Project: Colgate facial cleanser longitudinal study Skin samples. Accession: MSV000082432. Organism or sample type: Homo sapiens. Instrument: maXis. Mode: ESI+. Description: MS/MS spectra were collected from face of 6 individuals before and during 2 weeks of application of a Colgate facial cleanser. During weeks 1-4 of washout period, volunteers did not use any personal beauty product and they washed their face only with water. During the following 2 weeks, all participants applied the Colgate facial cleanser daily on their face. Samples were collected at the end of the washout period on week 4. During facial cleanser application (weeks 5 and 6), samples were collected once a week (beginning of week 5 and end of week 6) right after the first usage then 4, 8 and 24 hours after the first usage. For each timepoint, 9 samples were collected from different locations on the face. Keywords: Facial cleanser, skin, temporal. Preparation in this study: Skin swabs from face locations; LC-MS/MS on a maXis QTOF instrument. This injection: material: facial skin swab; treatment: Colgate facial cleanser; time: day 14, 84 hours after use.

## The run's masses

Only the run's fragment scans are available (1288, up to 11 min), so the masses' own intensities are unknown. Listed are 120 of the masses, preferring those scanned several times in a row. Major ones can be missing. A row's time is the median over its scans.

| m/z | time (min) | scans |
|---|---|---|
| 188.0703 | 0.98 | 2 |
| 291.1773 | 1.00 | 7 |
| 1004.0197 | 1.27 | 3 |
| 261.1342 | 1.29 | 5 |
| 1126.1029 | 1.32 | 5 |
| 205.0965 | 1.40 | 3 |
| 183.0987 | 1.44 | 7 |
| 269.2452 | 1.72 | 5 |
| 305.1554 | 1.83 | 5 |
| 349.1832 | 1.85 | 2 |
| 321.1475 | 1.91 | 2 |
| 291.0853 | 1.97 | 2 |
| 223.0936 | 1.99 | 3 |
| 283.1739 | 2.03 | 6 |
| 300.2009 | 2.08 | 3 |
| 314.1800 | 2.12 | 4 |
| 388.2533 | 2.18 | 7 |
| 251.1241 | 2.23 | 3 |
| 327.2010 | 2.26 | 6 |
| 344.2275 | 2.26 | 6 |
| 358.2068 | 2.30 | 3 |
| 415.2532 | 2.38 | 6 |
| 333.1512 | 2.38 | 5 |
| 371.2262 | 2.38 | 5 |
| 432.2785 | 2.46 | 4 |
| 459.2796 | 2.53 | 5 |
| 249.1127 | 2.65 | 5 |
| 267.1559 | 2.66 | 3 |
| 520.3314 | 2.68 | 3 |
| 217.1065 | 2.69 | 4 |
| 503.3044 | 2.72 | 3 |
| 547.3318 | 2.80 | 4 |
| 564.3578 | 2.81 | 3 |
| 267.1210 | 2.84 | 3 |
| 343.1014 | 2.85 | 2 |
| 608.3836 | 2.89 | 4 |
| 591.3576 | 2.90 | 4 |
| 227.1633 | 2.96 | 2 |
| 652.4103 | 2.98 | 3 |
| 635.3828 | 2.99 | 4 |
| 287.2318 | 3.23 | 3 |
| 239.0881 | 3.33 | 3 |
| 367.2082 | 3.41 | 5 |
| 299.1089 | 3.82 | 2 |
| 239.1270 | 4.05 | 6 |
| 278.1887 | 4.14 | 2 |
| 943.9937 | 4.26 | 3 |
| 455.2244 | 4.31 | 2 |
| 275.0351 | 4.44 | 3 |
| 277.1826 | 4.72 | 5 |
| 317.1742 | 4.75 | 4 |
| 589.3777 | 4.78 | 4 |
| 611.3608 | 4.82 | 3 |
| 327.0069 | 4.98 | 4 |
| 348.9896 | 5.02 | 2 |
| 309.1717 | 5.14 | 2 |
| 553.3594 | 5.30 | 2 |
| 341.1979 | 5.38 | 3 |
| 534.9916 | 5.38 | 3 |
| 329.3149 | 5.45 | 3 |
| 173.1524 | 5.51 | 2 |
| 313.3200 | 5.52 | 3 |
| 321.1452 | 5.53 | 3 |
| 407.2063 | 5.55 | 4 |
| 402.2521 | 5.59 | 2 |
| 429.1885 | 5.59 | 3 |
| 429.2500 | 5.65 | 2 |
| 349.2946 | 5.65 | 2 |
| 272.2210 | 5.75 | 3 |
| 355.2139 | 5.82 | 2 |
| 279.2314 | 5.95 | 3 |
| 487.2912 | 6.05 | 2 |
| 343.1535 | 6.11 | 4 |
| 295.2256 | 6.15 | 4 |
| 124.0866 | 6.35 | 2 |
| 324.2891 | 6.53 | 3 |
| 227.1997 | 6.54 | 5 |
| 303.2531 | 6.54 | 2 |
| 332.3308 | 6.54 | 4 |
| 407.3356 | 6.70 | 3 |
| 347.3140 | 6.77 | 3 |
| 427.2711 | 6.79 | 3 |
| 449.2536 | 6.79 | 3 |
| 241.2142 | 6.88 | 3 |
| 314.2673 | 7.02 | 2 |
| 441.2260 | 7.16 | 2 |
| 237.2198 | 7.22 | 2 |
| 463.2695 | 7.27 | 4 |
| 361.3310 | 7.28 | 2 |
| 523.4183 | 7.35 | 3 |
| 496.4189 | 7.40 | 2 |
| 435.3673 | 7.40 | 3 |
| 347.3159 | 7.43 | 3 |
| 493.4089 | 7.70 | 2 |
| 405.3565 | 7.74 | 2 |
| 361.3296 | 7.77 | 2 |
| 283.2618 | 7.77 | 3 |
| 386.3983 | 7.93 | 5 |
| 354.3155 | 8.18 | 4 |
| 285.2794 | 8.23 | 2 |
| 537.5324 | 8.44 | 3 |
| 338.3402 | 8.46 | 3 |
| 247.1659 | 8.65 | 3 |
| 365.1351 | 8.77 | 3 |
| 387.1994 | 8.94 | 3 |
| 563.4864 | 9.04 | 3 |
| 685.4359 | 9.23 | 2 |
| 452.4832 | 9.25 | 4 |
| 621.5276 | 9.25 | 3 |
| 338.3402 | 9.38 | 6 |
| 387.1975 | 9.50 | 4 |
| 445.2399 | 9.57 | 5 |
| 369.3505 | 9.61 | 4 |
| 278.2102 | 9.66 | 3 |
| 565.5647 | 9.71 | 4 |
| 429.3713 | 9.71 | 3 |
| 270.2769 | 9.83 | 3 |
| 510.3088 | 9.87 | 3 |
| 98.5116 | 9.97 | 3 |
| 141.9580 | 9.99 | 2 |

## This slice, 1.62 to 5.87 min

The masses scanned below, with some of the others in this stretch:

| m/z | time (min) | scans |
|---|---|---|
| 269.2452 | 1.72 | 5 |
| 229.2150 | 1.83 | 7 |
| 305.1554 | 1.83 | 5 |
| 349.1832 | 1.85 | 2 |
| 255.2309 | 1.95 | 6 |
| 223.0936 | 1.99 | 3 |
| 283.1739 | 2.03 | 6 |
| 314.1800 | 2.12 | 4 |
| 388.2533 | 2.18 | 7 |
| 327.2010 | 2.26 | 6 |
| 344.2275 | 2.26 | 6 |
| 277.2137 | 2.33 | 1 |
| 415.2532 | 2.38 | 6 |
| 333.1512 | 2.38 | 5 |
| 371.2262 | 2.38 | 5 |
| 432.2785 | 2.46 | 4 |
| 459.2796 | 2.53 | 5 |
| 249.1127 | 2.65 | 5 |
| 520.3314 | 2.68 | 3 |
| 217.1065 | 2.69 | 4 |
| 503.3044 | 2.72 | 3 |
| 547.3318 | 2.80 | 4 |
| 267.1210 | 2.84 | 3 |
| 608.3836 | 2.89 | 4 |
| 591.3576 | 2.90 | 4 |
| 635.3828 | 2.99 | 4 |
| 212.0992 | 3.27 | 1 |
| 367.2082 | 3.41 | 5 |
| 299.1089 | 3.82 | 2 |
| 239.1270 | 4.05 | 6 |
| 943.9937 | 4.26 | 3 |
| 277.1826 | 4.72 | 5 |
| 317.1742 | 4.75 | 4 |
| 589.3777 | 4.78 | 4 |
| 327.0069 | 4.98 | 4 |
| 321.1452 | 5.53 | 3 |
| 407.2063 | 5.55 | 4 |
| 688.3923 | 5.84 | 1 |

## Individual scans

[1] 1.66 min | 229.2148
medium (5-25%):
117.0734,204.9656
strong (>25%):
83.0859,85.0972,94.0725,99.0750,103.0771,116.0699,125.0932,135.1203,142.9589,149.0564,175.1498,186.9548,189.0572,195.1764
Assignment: Small ions: 83.0859 C6H11+.

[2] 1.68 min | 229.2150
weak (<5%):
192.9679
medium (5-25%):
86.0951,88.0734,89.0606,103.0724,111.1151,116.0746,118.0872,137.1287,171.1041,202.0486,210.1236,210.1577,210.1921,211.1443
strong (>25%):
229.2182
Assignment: No confident match or formula.

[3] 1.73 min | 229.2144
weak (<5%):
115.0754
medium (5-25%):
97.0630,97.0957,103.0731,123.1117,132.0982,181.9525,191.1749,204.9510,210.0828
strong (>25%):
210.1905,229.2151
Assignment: Tentative composition C14H29O2+. A better scan would help confirm this.

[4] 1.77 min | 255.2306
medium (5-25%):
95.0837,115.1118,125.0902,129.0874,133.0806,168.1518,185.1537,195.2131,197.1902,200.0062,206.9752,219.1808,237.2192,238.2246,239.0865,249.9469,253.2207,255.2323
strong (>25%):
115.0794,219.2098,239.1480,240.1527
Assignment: Ion C16H31O2+, likely [M+H]+ of C16H30O2; structure open. Much of the strong signal is not assigned to this ion.

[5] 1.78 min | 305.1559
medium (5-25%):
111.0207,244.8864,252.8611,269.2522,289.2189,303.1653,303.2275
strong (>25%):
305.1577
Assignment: Tentative composition C12H26NaO7+. Another ion of the same compound would help confirm this.

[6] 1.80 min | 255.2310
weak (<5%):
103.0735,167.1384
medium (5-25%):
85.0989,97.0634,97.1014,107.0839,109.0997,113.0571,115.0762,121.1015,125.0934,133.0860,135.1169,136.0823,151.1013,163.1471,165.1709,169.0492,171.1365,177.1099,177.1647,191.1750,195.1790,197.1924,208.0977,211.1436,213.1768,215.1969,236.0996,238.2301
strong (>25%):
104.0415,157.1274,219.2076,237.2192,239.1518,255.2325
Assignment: Composition C16H31O2+; not identified further.

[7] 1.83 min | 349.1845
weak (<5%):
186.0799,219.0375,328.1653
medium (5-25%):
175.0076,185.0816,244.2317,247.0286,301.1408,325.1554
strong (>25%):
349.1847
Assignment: Tentative composition C18H23F2N4O+. A better scan would help confirm this.

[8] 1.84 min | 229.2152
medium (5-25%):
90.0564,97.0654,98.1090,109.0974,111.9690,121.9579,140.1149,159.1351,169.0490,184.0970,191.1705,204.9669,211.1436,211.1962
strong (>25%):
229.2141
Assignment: Tentative composition C14H29O2+. A better scan would help confirm this.

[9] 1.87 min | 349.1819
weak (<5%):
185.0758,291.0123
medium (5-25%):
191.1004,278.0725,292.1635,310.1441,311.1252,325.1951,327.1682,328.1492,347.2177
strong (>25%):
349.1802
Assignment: Tentative composition C18H23F2N4O+. A better scan would help confirm this.

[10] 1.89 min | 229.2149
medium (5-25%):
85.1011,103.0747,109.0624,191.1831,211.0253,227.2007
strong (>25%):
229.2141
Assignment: Tentative composition C14H29O2+.

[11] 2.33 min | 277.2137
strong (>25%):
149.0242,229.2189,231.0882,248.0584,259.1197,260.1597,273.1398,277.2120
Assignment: Composition C16H30NaO2+; not identified further. Another ion of the same compound would help confirm this. Much of the strong signal is not assigned to this ion.

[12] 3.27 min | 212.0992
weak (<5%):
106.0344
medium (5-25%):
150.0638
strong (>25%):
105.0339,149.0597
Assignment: [M+H]+ of C11H14O4, probably 2-(2-Hydroxyethoxy)ethyl benzoate, O=C(OCCOCCO)c1ccccc1. What was isolated is the M+1 isotope of that ion. Estimated probability 0.71.

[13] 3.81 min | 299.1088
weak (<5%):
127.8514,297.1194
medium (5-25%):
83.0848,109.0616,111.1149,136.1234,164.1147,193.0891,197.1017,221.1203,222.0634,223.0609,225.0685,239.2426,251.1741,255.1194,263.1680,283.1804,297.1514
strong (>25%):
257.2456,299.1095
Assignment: Composition C12H20NaO7+; not identified further. Another ion of the same compound would help confirm this.

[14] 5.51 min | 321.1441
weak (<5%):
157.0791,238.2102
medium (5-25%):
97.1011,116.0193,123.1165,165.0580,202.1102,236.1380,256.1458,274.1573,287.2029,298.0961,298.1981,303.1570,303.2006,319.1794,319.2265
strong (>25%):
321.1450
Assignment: Small ions: 123.1165 C9H15+, 97.1011 C7H13+.

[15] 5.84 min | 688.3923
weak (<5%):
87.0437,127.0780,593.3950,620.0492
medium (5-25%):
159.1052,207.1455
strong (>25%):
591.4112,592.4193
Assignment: Tentative composition C29H63NNaO13S+. Another ion of the same compound would help confirm this. Estimated probability 0.64.
Assigned peaks: m/z 87.0437 C4H7O2+; m/z 591.4112 C29H60NaO10+ (H3NO3S lost)

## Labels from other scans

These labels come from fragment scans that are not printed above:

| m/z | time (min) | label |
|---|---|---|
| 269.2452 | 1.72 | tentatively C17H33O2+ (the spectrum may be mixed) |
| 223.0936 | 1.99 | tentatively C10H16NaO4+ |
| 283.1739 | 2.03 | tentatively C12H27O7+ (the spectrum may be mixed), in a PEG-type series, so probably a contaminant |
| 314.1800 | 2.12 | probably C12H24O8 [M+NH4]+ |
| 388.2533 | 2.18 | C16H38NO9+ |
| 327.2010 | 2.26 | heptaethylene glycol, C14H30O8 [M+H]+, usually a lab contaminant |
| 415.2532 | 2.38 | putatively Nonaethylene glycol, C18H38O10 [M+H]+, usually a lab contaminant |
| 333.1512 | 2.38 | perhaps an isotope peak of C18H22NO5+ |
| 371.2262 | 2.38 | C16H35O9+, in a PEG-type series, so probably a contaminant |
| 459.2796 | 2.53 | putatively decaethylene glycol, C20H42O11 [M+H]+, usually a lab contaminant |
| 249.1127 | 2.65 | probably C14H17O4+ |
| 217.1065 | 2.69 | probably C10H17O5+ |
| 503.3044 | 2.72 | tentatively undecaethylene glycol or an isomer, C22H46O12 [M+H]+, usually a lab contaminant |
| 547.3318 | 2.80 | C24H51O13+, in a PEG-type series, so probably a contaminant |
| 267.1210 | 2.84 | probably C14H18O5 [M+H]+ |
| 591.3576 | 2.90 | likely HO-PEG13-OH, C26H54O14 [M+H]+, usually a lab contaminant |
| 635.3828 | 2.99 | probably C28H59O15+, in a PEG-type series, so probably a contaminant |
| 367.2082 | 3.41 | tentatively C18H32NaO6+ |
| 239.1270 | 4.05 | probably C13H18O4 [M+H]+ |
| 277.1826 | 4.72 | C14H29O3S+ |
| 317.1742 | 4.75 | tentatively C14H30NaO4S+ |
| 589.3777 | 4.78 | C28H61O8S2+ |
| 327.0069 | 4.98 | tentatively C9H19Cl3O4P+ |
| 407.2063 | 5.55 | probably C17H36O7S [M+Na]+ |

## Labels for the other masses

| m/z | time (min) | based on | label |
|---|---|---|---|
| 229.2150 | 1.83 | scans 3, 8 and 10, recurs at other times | tentatively C14H29O2+ (perhaps background, or a peak's tail) |
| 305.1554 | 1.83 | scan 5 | tentatively C12H26NaO7+ |
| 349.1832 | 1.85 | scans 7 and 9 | tentatively C18H23F2N4O+ |
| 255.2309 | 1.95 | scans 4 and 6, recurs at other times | probably C16H30O2 [M+H]+ (the spectrum may be mixed) (perhaps background, or a peak's tail) |
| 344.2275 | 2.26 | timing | probably [M+NH4]+ of the molecule that gives 327.2010 (heptaethylene glycol), usually a lab contaminant |
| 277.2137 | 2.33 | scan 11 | probably C16H30NaO2+ (the spectrum may be mixed) |
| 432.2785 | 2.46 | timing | probably [M+NH4]+ of the molecule that gives 415.2532 (putatively Nonaethylene glycol), usually a lab contaminant |
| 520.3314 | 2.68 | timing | probably [M+NH4]+ of the molecule that gives 503.3044 (tentatively undecaethylene glycol or an isomer), usually a lab contaminant |
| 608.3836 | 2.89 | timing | probably [M+NH4]+ of the molecule that gives 591.3576 (likely HO-PEG13-OH), usually a lab contaminant |
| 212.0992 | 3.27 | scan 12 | perhaps an isotope peak of C11H15O4+ |
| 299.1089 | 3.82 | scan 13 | probably C12H20NaO7+ |
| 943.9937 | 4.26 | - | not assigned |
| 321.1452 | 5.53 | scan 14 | not assigned |
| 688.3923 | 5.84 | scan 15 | tentatively C29H63NNaO13S+ |

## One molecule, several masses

- At 2.26 min, 2 masses probably come from one molecule, heptaethylene glycol (C14H30O8), usually a lab contaminant: 327.2010 [M+H]+ and 344.2275 [M+NH4]+.
- At 2.38 min, 2 masses probably come from one molecule, putatively Nonaethylene glycol (C18H38O10), usually a lab contaminant: 415.2532 [M+H]+ and 432.2785 [M+NH4]+.
- At 2.72 min, 2 masses probably come from one molecule, tentatively undecaethylene glycol or an isomer (C22H46O12), usually a lab contaminant: 503.3044 [M+H]+ and 520.3314 [M+NH4]+.
- At 2.90 min, 2 masses probably come from one molecule, likely HO-PEG13-OH (C26H54O14), usually a lab contaminant: 591.3576 [M+H]+ and 608.3836 [M+NH4]+.